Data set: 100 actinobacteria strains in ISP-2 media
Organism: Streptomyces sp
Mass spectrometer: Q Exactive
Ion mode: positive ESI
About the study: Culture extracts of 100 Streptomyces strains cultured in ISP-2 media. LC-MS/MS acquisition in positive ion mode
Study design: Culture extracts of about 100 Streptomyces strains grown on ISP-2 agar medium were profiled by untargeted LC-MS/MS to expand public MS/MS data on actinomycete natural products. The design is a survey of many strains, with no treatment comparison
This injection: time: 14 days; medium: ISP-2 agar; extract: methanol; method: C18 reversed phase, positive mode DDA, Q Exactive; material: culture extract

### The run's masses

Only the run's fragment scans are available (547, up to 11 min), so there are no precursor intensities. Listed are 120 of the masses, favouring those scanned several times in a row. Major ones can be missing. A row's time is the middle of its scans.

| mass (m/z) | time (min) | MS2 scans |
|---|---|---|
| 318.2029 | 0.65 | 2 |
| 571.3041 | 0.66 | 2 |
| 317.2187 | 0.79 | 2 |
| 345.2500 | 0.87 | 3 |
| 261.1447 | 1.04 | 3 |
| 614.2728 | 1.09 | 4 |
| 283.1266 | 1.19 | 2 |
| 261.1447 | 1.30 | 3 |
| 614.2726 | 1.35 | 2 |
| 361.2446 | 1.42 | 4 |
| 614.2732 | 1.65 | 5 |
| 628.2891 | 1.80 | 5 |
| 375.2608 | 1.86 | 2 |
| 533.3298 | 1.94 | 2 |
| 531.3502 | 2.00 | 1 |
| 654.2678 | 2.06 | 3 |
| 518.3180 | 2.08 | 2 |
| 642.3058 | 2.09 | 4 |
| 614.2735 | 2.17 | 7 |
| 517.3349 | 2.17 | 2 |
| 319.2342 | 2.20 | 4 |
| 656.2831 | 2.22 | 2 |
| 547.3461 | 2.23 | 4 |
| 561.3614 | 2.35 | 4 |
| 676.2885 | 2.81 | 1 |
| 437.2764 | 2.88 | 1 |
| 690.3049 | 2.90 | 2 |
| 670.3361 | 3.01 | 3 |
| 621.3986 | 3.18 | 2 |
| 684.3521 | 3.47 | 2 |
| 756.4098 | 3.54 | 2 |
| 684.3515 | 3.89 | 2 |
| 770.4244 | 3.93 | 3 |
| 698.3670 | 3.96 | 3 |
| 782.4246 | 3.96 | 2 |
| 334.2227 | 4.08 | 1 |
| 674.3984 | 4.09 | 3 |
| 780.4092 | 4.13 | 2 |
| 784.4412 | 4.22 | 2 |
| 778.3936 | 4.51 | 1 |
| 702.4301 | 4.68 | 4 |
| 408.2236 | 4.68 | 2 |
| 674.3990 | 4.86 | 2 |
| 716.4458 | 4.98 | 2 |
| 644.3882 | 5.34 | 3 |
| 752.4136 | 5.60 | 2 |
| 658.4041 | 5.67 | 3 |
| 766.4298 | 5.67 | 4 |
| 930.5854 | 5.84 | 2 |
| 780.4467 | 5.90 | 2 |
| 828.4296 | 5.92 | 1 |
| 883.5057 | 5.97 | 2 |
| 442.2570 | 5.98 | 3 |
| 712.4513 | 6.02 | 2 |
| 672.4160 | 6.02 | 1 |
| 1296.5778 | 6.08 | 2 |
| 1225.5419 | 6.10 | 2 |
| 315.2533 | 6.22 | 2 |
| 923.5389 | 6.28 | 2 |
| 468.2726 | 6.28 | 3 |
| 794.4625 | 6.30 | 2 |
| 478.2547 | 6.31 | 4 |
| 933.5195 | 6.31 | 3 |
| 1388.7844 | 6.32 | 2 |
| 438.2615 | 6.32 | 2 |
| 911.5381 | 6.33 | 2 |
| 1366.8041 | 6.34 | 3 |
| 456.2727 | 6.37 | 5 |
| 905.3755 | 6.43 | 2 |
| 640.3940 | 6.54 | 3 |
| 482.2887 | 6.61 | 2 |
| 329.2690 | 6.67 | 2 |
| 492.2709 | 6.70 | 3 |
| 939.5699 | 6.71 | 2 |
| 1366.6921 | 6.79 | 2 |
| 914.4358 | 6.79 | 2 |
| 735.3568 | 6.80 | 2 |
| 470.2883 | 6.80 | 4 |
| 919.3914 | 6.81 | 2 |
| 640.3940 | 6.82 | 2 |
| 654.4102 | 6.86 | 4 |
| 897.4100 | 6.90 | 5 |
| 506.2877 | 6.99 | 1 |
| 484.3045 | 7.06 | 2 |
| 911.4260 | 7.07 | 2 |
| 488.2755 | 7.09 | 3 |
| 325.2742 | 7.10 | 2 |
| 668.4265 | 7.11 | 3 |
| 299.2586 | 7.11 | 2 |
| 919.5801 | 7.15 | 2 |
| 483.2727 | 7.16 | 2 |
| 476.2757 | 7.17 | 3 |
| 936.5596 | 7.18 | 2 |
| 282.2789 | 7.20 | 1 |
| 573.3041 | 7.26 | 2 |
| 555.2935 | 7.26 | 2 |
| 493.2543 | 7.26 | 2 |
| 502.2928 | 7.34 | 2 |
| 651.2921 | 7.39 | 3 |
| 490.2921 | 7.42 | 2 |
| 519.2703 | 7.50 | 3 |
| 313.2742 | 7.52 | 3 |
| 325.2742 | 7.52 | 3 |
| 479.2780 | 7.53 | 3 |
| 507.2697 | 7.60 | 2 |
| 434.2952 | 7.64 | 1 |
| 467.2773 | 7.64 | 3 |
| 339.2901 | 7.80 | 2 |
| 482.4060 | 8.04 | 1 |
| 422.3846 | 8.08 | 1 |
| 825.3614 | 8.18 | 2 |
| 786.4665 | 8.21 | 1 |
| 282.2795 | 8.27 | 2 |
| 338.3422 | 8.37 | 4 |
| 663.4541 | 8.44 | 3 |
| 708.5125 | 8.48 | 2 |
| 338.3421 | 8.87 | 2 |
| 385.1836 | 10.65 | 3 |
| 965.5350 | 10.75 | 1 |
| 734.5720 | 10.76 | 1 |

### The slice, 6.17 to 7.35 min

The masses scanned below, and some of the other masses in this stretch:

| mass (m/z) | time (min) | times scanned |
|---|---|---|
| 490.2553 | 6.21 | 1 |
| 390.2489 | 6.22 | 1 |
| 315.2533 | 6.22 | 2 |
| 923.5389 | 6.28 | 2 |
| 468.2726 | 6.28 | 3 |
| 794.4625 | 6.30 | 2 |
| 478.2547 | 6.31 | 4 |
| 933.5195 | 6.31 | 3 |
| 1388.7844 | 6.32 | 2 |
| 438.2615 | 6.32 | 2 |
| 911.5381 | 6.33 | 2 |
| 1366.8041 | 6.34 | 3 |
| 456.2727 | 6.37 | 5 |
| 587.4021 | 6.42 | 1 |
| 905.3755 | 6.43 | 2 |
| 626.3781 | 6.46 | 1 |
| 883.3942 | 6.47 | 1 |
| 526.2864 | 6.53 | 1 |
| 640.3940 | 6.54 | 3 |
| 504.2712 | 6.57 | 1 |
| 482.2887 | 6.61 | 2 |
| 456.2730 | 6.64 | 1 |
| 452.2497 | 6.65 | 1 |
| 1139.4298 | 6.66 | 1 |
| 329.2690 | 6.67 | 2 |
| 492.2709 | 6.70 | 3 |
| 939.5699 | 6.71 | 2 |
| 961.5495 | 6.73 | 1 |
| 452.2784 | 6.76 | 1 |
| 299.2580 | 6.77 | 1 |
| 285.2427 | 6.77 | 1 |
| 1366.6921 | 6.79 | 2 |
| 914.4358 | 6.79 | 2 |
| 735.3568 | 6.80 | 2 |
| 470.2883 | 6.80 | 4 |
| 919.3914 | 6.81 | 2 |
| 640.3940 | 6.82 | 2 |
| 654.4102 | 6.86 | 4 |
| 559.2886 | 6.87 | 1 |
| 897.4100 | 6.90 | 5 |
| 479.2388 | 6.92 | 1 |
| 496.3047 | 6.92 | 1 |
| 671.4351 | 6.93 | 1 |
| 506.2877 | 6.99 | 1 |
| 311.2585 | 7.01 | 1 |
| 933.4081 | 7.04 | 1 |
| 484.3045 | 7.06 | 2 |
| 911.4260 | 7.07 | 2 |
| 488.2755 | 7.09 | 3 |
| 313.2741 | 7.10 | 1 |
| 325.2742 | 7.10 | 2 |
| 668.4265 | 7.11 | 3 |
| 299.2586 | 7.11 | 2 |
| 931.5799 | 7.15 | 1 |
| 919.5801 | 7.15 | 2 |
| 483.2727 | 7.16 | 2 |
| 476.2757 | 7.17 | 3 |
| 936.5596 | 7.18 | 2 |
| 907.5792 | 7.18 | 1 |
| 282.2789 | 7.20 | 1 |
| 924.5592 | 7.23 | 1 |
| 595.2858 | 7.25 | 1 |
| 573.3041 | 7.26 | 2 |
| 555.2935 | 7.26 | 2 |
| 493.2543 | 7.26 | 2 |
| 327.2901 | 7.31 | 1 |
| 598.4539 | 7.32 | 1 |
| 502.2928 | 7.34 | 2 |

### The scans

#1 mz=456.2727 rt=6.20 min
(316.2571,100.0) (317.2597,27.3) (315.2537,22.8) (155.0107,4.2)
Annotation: Best ion formula, uncertain: C20H43NO8P+.

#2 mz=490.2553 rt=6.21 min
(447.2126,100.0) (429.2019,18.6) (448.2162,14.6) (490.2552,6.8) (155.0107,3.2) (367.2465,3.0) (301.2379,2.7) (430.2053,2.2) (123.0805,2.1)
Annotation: Likely the lipid PE 16:0 (C21H42NO8P, [M+Na]+).
Peak formulas, by exact mass: 429.2019 C19H35NaO7P+ loss of C2H7NO; 447.2126 C19H37NaO8P+ loss of C2H5N; 490.2552 C21H42NNaO8P+ (precursor)

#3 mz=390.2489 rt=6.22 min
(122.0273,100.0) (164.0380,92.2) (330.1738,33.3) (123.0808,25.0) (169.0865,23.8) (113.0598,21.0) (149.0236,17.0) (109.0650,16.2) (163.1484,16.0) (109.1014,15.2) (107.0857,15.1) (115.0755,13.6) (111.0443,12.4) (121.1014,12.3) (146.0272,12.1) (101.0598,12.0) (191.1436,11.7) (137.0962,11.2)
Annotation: Low-mass fragments fit 163.1484 C12H19+, 137.0962 C9H13O+, 123.0808 C8H11O+, 121.1014 C9H13+, 115.0755 C6H11O2+, 113.0598 C6H9O2+, 111.0443 C6H7O2+, 109.1014 C8H13+, 109.0650 C7H9O+, 107.0857 C8H11+, 101.0598 C5H9O2+. No confident formula. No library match.

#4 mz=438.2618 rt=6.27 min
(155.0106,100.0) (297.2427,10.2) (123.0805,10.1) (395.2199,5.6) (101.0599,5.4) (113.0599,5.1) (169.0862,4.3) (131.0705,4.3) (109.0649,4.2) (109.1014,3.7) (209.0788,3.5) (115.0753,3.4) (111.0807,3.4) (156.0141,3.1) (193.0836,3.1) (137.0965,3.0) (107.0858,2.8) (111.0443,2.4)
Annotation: A weak lead: LPE 15:0;O, C20H42NO8P, [M+H-H2O]+. Another ion of the same compound would help confirm this.
Peak formulas, by exact mass: 101.0599 C5H9O2+; 109.0649 C7H9O+; 113.0599 C6H9O2+; 123.0805 C8H11O+; 131.0705 C6H11O3+; 155.0106 C3H8O5P+; 169.0862 C9H13O3+; 297.2427 C18H33O3+ loss of C2H8NO4P; 395.2199 C18H36O7P+ loss of C2H5N

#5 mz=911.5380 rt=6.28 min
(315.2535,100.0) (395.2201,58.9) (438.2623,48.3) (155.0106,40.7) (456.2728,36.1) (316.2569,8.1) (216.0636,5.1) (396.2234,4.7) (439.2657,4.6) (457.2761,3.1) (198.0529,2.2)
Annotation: Elutes with scan 4, and the two masses fit one molecule, C20H42NO8P, as [M+H-H2O]+ there and [2M+H]+ here. That would make the ion C40H85N2O16P2+.
Peak formulas, by exact mass: 155.0106 C3H8O5P+; 216.0636 C5H15NO6P+; 315.2535 C18H35O4+; 438.2623 C20H41NO7P+; 456.2728 C20H43NO8P+

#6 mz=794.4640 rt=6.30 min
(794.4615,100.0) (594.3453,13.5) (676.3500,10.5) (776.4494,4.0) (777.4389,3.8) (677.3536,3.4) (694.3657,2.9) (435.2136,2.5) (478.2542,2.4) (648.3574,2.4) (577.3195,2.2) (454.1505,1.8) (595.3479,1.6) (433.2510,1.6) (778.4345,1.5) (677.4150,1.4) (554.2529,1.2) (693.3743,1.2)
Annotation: Mass differences fit NH3 to 777.4389. No confident formula. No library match.

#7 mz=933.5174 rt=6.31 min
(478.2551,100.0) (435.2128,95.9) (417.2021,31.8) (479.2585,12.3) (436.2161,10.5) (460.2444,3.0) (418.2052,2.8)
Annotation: Comes out with scan 4, and together they fit one molecule, C20H42NO8P, as [M+H-H2O]+ there and [2M+Na]+ here. A weak lead: LPE 15:0;O, C20H42NO8P, [2M+Na]+. Another ion of the same compound would help confirm this.

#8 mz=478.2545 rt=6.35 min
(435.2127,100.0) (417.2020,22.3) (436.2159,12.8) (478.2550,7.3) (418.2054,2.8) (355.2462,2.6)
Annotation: A weak lead: LPE 15:0;O, C20H42NO8P, [M+Na]+.
Peak formulas, by exact mass: 417.2020 C18H35NaO7P+ loss of C2H7NO; 435.2127 C18H37NaO8P+ loss of C2H5N; 478.2550 C20H42NNaO8P+ (precursor)

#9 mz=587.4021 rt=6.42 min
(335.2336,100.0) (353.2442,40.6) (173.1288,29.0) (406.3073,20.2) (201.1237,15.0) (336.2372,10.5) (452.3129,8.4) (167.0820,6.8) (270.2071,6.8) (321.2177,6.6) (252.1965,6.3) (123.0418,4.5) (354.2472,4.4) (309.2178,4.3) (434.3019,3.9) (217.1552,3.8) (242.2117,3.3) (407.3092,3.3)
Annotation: Ion C29H55N4O8+, likely [M+H]+ of C29H54N4O8; structure open.
Peak formulas, by exact mass: 167.0820 C8H11N2O2+; 173.1288 C8H17N2O2+; 201.1237 C9H17N2O3+; 252.1965 C15H26NO2+; 270.2071 C15H28NO3+; 309.2178 C17H29N2O3+; 321.2177 C18H29N2O3+; 335.2336 C19H31N2O3+; 353.2442 C19H33N2O4+; 406.3073 C23H40N3O3+ loss of C6H15NO5; 452.3129 C24H42N3O5+ loss of C5H13NO3

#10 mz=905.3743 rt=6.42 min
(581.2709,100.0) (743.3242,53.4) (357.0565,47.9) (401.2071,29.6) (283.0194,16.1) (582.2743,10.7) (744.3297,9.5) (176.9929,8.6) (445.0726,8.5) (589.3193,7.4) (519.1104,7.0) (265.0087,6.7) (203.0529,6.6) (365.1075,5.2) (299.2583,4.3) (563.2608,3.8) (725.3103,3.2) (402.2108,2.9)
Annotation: Mass differences fit C6H10O5 to 743.3242, C12H20O10 to 581.2709. No confident formula. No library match.

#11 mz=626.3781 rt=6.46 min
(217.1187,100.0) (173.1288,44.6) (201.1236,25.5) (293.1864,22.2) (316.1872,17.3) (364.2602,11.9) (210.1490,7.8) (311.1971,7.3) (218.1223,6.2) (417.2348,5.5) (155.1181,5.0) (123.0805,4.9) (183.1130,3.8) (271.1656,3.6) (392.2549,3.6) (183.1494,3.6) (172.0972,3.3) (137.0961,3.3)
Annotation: Ion C30H52N5O9+, likely [M+H]+ of C30H51N5O9; structure open.
Peak formulas, by exact mass: 123.0805 C8H11O+; 155.1181 C8H15N2O+; 173.1288 C8H17N2O2+; 201.1236 C9H17N2O3+; 210.1490 C12H20NO2+; 217.1187 C9H17N2O4+; 293.1864 C16H25N2O3+; 311.1971 C16H27N2O4+; 316.1872 C14H26N3O5+; 364.2602 C20H34N3O3+; 417.2348 C18H33N4O7+

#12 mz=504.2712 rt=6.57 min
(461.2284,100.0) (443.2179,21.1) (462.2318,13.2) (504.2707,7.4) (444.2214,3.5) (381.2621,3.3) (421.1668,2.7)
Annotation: Likely the lipid PE 17:0 (C22H44NO8P, [M+Na]+).
Peak formulas, by exact mass: 443.2179 C20H37NaO7P+ loss of C2H7NO; 461.2284 C20H39NaO8P+ loss of C2H5N; 504.2707 C22H44NNaO8P+ (precursor)

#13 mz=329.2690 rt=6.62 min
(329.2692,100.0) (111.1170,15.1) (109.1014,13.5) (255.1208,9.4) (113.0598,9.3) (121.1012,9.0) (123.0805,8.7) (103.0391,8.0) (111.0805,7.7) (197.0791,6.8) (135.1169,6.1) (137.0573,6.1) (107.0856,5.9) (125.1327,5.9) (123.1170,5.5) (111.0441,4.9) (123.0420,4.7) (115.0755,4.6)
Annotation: Best ion formula, uncertain: C19H37O4+.
Peak formulas, by exact mass: 103.0391 C4H7O3+; 107.0856 C8H11+; 109.1014 C8H13+; 111.0441 C6H7O2+; 111.0805 C7H11O+; 111.1170 C8H15+; 113.0598 C6H9O2+; 115.0755 C6H11O2+; 121.1012 C9H13+; 123.0805 C8H11O+; 123.1170 C9H15+; 125.1327 C9H17+; 135.1169 C10H15+; 329.2692 C19H37O4+ (precursor)

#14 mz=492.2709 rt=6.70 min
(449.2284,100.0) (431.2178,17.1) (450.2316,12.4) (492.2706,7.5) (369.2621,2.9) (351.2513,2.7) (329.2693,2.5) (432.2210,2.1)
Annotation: A weak lead: LPE 16:0;O, C21H44NO8P, [M+Na]+.
Peak formulas, by exact mass: 431.2178 C19H37NaO7P+ loss of C2H7NO; 449.2284 C19H39NaO8P+ loss of C2H5N; 492.2706 C21H44NNaO8P+ (precursor)

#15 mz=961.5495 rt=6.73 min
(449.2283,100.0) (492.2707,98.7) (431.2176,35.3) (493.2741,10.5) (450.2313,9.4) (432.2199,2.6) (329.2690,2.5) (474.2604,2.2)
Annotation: Appears at about the same time as scan 14, and the two masses fit one molecule, C21H44NO8P, as [M+Na]+ there and [2M+Na]+ here. A weak lead: LPE 16:0;O, C21H44NO8P, [2M+Na]+. Another ion of the same compound would help confirm this.

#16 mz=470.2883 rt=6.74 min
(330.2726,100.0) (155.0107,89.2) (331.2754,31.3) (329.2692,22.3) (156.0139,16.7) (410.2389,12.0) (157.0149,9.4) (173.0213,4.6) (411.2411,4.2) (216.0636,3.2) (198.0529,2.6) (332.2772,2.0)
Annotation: The ion is C21H45NO8P+.

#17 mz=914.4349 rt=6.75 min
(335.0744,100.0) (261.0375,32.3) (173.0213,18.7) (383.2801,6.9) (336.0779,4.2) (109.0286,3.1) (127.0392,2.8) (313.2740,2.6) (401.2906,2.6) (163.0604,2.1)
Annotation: Best ion formula, uncertain: C37H73NO22P+.
Candidates for C37H69O22P [M+NH4]+, with the chance of each: LPIM2(16:0/0:0), CCCCCCCCCCCCCCCC(=O)OCC(O)COP(=O)(O)OC1C(OC2OC(CO)C(O)C(O)C2O)C(O)C(O)C(O)C1OC1OC(CO)C(O)C(O)C1O: 0.19; other: 0.81
Peak formulas, by exact mass: 173.0213 C3H10O6P+; 261.0375 C6H14O9P+; 335.0744 C9H20O11P+; 383.2801 C22H39O5+

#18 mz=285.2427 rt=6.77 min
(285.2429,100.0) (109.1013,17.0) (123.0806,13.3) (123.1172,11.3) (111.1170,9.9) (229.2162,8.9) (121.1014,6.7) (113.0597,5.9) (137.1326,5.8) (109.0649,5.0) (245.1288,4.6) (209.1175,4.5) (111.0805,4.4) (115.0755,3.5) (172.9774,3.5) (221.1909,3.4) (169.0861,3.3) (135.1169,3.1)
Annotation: Best ion formula, uncertain: C17H33O3+.
Peak formulas, by exact mass: 109.0649 C7H9O+; 109.1013 C8H13+ loss of C9H20O3; 111.0805 C7H11O+ loss of C10H22O2; 111.1170 C8H15+ loss of C9H18O3; 113.0597 C6H9O2+ loss of C11H24O; 115.0755 C6H11O2+ loss of C11H22O; 121.1014 C9H13+; 123.0806 C8H11O+; 123.1172 C9H15+ loss of C8H18O3; 135.1169 C10H15+; 137.1326 C10H17+ loss of C7H16O3; 221.1909 C15H25O+; 229.2162 C14H29O2+ loss of C3H4O; 285.2429 C17H33O3+ (precursor)

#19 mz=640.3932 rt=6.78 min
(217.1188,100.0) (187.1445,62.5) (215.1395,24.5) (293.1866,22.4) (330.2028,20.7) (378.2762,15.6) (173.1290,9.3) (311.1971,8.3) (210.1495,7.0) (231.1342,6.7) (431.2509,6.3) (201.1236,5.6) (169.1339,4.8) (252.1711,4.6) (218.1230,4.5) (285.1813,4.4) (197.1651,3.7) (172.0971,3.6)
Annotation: Best ion formula, uncertain: C31H54N5O9+. Another ion of the same compound would help confirm this.
Peak formulas, by exact mass: 169.1339 C9H17N2O+; 173.1290 C8H17N2O2+; 187.1445 C9H19N2O2+; 201.1236 C9H17N2O3+; 210.1495 C12H20NO2+; 215.1395 C10H19N2O3+; 217.1188 C9H17N2O4+; 231.1342 C10H19N2O4+; 252.1711 C13H22N3O2+; 285.1813 C14H25N2O4+; 293.1866 C16H25N2O3+; 311.1971 C16H27N2O4+; 330.2028 C15H28N3O5+; 378.2762 C21H36N3O3+; 431.2509 C19H35N4O7+

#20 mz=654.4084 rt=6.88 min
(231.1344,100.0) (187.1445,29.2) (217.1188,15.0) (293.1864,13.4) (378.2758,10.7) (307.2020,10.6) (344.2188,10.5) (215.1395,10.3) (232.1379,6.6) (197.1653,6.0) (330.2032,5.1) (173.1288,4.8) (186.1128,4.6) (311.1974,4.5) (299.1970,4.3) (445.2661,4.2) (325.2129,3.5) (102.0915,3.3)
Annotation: Ion C32H56N5O9+, likely [M+H]+ of C32H55N5O9; structure open.
Peak formulas, by exact mass: 173.1288 C8H17N2O2+; 186.1128 C9H16NO3+; 187.1445 C9H19N2O2+; 197.1653 C11H21N2O+; 215.1395 C10H19N2O3+; 217.1188 C9H17N2O4+; 231.1344 C10H19N2O4+; 293.1864 C16H25N2O3+; 299.1970 C15H27N2O4+; 307.2020 C17H27N2O3+; 311.1974 C16H27N2O4+; 330.2032 C15H28N3O5+; 344.2188 C16H30N3O5+; 378.2758 C21H36N3O3+; 445.2661 C20H37N4O7+

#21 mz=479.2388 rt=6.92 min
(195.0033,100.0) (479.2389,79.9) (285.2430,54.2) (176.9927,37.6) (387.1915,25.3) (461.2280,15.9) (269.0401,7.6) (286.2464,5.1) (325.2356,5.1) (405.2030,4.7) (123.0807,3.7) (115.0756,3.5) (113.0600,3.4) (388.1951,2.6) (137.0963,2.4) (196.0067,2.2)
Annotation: Likely the lipid LPG 14:0 (C20H41O9P, [M+Na]+).
Peak formulas, by exact mass: 176.9927 C3H7NaO5P+; 195.0033 C3H9NaO6P+; 269.0401 C6H15NaO8P+; 285.2430 C17H33O3+ loss of C3H8NaO6P; 325.2356 C17H34NaO4+ loss of C3H7O5P; 387.1915 C17H33NaO6P+ loss of C3H8O3; 461.2280 C20H39NaO8P+ loss of H2O; 479.2389 C20H41NaO9P+ (precursor)

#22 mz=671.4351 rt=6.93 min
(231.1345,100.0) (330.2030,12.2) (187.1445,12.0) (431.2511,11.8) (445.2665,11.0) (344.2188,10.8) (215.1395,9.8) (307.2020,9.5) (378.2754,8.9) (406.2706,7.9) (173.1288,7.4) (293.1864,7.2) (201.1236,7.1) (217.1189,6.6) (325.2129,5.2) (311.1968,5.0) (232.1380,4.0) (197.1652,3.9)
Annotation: Appears at about the same time as scan 20, and the two masses fit one molecule, C32H55N5O9, as [M+H]+ there and [M+NH4]+ here. So this ion is probably C32H59N6O9+.
Peak formulas, by exact mass: 173.1288 C8H17N2O2+; 187.1445 C9H19N2O2+; 201.1236 C9H17N2O3+; 215.1395 C10H19N2O3+; 217.1189 C9H17N2O4+; 231.1345 C10H19N2O4+; 293.1864 C16H25N2O3+; 307.2020 C17H27N2O3+; 311.1968 C16H27N2O4+; 330.2030 C15H28N3O5+; 344.2188 C16H30N3O5+; 378.2754 C21H36N3O3+; 406.2706 C22H36N3O4+; 431.2511 C19H35N4O7+; 445.2665 C20H37N4O7+

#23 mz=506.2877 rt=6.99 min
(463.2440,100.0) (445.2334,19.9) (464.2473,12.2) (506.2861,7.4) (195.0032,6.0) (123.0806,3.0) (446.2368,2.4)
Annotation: A weak lead: LPE 17:0;O, C22H46NO8P, [M+Na]+.
Peak formulas, by exact mass: 195.0032 C3H9NaO6P+; 445.2334 C20H39NaO7P+ loss of C2H7NO; 463.2440 C20H41NaO8P+ loss of C2H5N; 506.2861 C22H46NNaO8P+ (precursor)

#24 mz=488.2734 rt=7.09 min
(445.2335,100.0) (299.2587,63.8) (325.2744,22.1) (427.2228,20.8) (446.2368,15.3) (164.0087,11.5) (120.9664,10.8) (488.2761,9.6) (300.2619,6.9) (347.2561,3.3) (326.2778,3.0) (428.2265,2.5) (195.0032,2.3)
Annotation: Ion C22H44NNaO7P+, likely [M+Na]+ of C22H44NO7P; structure open. Class: Glycerophospholipids. This scan alone may not settle the call.
Peak formulas, by exact mass: 164.0087 C2H8NNaO4P+; 299.2587 C18H35O3+ loss of C4H9NNaO4P; 325.2744 C20H37O3+ loss of C2H7NNaO4P; 427.2228 C20H37NaO6P+ loss of C2H7NO; 445.2335 C20H39NaO7P+ loss of C2H5N; 488.2761 C22H44NNaO7P+ (precursor)

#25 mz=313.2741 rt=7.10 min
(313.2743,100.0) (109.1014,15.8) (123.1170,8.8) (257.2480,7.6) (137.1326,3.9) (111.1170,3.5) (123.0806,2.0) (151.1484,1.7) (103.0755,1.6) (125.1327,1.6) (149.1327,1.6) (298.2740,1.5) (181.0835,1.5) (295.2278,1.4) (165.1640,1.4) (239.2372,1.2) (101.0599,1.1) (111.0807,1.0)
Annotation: A weak lead: MG 16:0, C19H38O4, [M+H-H2O]+.
Peak formulas, by exact mass: 101.0599 C5H9O2+; 103.0755 C5H11O2+; 109.1014 C8H13+; 111.0807 C7H11O+; 111.1170 C8H15+; 123.0806 C8H11O+; 123.1170 C9H15+ loss of C10H22O3; 125.1327 C9H17+ loss of C10H20O3; 137.1326 C10H17+ loss of C9H20O3; 149.1327 C11H17+; 151.1484 C11H19+ loss of C8H18O3; 165.1640 C12H21+ loss of C7H16O3; 239.2372 C16H31O+ loss of C3H6O2; 257.2480 C16H33O2+ loss of C3H4O; 313.2743 C19H37O3+ (precursor)

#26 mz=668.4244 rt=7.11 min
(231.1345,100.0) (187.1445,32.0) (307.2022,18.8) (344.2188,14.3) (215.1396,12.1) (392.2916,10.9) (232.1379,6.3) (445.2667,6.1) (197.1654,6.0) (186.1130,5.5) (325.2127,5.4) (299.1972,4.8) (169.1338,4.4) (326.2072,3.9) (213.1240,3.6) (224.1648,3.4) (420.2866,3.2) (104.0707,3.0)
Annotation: Ion C33H58N5O9+, likely [M+H]+ of C33H57N5O9; structure open.
Peak formulas, by exact mass: 169.1338 C9H17N2O+; 186.1130 C9H16NO3+; 187.1445 C9H19N2O2+; 197.1654 C11H21N2O+; 215.1396 C10H19N2O3+; 231.1345 C10H19N2O4+; 299.1972 C15H27N2O4+; 307.2022 C17H27N2O3+; 325.2127 C17H29N2O4+; 344.2188 C16H30N3O5+; 392.2916 C22H38N3O3+; 445.2667 C20H37N4O7+

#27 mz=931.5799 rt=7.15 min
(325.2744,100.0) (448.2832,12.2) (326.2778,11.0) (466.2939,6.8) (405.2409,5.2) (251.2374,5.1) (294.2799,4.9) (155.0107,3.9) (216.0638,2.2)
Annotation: Best ion formula, uncertain: C44H89N2O14P2+.
Peak formulas, by exact mass: 251.2374 C17H31O+; 294.2799 C19H36NO+; 325.2744 C20H37O3+; 448.2832 C22H43NO6P+

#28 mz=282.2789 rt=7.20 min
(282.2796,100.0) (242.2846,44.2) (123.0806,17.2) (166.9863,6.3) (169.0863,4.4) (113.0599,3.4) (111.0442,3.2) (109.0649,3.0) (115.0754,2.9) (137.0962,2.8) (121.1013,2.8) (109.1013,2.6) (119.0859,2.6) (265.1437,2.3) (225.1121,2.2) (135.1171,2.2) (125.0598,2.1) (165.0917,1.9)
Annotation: Best ion formula, uncertain: C18H36NO+.
Peak formulas, by exact mass: 109.0649 C7H9O+; 109.1013 C8H13+ loss of C10H23NO; 119.0859 C9H11+; 121.1013 C9H13+; 123.0806 C8H11O+; 135.1171 C10H15+; 137.0962 C9H13O+; 282.2796 C18H36NO+ (precursor)

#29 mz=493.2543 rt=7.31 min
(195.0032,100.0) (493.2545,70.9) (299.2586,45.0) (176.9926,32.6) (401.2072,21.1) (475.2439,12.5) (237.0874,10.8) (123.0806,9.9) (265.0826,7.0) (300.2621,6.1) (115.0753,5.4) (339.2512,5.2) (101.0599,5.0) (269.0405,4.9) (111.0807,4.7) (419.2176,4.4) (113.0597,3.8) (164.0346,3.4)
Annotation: Likely the lipid LPG 15:0 (C21H43O9P, [M+Na]+).
Peak formulas, by exact mass: 101.0599 C5H9O2+; 111.0807 C7H11O+; 115.0753 C6H11O2+; 123.0806 C8H11O+; 176.9926 C3H7NaO5P+; 195.0032 C3H9NaO6P+; 237.0874 C7H19NaO5P+; 265.0826 C8H19NaO6P+; 269.0405 C6H15NaO8P+; 299.2586 C18H35O3+ loss of C3H8NaO6P; 339.2512 C18H36NaO4+ loss of C3H7O5P; 401.2072 C18H35NaO6P+ loss of C3H8O3; 419.2176 C18H37NaO7P+ loss of C3H6O2; 475.2439 C21H41NaO8P+ loss of H2O; 493.2545 C21H43NaO9P+ (precursor)

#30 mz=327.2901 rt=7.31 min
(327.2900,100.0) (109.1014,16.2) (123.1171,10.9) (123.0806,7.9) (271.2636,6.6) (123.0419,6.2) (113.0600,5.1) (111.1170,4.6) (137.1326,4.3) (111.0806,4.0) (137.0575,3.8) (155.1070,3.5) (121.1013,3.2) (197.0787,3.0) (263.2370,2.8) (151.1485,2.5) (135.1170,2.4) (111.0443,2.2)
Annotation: Best ion formula, uncertain: C20H39O3+.
Peak formulas, by exact mass: 109.1014 C8H13+; 111.0443 C6H7O2+; 111.0806 C7H11O+; 111.1170 C8H15+; 113.0600 C6H9O2+; 121.1013 C9H13+; 123.0806 C8H11O+; 123.1171 C9H15+; 135.1170 C10H15+; 137.1326 C10H17+ loss of C10H22O3; 151.1485 C11H19+ loss of C9H20O3; 155.1070 C9H15O2+ loss of C11H24O; 263.2370 C18H31O+; 271.2636 C17H35O2+ loss of C3H4O; 327.2900 C20H39O3+ (precursor)

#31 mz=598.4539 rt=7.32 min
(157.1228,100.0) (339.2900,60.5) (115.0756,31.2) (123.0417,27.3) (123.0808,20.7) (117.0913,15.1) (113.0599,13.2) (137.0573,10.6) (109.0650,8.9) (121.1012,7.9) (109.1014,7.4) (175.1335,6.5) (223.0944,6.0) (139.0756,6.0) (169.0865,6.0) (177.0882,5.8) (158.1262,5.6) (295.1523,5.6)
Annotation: Low-mass fragments fit 157.1228 C9H17O2+, 123.0808 C8H11O+, 121.1012 C9H13+, 117.0913 C6H13O2+, 115.0756 C6H11O2+, 113.0599 C6H9O2+, 109.1014 C8H13+, 109.0650 C7H9O+. No confident formula. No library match.

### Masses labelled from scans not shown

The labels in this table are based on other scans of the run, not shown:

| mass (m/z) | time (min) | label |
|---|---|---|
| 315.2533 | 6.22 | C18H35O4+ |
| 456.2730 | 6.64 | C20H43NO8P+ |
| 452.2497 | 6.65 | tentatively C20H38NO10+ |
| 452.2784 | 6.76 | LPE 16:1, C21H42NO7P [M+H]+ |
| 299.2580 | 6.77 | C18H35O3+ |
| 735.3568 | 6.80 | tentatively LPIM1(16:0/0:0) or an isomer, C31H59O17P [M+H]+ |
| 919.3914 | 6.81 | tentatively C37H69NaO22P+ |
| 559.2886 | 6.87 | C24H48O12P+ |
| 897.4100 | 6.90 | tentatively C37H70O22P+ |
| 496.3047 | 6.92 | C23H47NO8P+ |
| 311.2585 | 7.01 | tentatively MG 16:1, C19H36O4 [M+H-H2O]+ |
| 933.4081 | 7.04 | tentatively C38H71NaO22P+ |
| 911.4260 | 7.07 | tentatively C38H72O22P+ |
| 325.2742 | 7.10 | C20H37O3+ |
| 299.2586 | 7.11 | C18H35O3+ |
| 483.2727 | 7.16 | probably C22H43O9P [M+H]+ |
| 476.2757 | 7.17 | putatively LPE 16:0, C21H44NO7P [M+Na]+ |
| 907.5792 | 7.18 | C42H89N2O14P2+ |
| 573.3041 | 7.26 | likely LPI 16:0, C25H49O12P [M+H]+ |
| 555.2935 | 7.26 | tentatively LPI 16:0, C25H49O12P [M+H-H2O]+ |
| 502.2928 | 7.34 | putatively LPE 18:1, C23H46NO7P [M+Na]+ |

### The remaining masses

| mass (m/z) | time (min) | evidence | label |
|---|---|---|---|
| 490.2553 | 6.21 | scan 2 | likely PE 16:0, C21H42NO8P [M+Na]+ |
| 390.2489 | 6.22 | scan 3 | not assigned |
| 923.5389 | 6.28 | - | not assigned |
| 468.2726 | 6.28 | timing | probably [M+H]+ of the molecule that gives 490.2553 (likely PE 16:0) |
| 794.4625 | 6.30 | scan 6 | not assigned |
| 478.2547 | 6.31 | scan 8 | tentatively LPE 15:0;O, C20H42NO8P [M+Na]+ |
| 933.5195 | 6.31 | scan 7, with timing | probably [2M+Na]+ of the molecule that gives 478.2547 (tentatively LPE 15:0;O) |
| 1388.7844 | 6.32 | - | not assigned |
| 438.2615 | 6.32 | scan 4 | tentatively LPE 15:0;O, C20H42NO8P [M+H-H2O]+ |
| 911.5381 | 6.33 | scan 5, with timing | probably [2M+H]+ of the molecule that gives 478.2547 (tentatively LPE 15:0;O) |
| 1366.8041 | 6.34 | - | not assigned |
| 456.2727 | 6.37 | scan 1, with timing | probably [M+H]+ of the molecule that gives 478.2547 (tentatively LPE 15:0;O) |
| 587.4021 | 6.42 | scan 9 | probably C29H54N4O8 [M+H]+ |
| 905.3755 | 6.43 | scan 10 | not assigned |
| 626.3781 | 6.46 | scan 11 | probably C30H51N5O9 [M+H]+ |
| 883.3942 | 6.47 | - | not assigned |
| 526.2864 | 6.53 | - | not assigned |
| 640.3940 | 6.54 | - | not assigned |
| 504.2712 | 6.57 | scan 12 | likely PE 17:0, C22H44NO8P [M+Na]+ |
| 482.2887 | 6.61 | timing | probably [M+H]+ of the molecule that gives 504.2712 (likely PE 17:0) |
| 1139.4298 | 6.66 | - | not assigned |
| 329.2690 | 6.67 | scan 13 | tentatively C19H37O4+ |
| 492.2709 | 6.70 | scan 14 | tentatively LPE 16:0;O, C21H44NO8P [M+Na]+ |
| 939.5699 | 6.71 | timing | probably [2M+H]+ of the molecule that gives 492.2709 (tentatively LPE 16:0;O) |
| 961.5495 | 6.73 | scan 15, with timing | probably [2M+Na]+ of the molecule that gives 492.2709 (tentatively LPE 16:0;O) |
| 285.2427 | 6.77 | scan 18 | tentatively C17H33O3+ |
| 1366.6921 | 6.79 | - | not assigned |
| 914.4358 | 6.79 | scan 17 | tentatively C37H73NO22P+ |
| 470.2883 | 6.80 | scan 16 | probably C21H45NO8P+ |
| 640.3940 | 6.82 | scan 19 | tentatively C31H54N5O9+ |
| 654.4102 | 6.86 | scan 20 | probably C32H55N5O9 [M+H]+ |
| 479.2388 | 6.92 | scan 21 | likely LPG 14:0, C20H41O9P [M+Na]+ |
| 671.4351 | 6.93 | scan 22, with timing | probably [M+NH4]+ of the molecule that gives 654.4102 (C32H55N5O9) |
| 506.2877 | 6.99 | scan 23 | tentatively LPE 17:0;O, C22H46NO8P [M+Na]+ |
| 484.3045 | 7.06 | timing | probably [M+H]+ of the molecule that gives 506.2877 (tentatively LPE 17:0;O) |
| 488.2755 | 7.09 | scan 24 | probably C22H44NO7P [M+Na]+ |
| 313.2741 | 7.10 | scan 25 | tentatively MG 16:0, C19H38O4 [M+H-H2O]+ |
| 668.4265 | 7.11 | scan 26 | probably C33H57N5O9 [M+H]+ |
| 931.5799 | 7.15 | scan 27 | tentatively C44H89N2O14P2+ |
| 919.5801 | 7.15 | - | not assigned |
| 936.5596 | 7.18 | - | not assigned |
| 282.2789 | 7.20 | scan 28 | tentatively C18H36NO+ |
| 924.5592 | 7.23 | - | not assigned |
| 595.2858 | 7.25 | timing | probably [M+Na]+ of the molecule that gives 573.3041 (likely LPI 16:0) |
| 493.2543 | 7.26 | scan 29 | likely LPG 15:0, C21H43O9P [M+Na]+ |
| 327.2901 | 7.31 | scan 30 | tentatively C20H39O3+ |
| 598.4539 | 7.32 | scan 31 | not assigned |

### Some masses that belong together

- At 6.21 min, 2 masses probably come from one molecule, likely PE 16:0 (C21H42NO8P): 490.2553 [M+Na]+ and 468.2726 [M+H]+.
- At 6.31 min, 4 masses probably come from one molecule, tentatively LPE 15:0;O (C20H42NO8P): 478.2547 [M+Na]+, 456.2727 [M+H]+, 911.5381 [2M+H]+ and 933.5195 [2M+Na]+.
- At 6.57 min, 2 masses probably come from one molecule, likely PE 17:0 (C22H44NO8P): 504.2712 [M+Na]+ and 482.2887 [M+H]+.
- At 6.70 min, 3 masses probably come from one molecule, tentatively LPE 16:0;O (C21H44NO8P): 492.2709 [M+Na]+, 939.5699 [2M+H]+ and 961.5495 [2M+Na]+.
- At 6.86 min, 2 masses probably come from one molecule, C32H55N5O9: 654.4102 [M+H]+ and 671.4351 [M+NH4]+.
- At 6.99 min, 2 masses probably come from one molecule, tentatively LPE 17:0;O (C22H46NO8P): 506.2877 [M+Na]+ and 484.3045 [M+H]+.
- At 7.26 min, 2 masses probably come from one molecule, likely LPI 16:0 (C25H49O12P): 573.3041 [M+H]+ and 595.2858 [M+Na]+.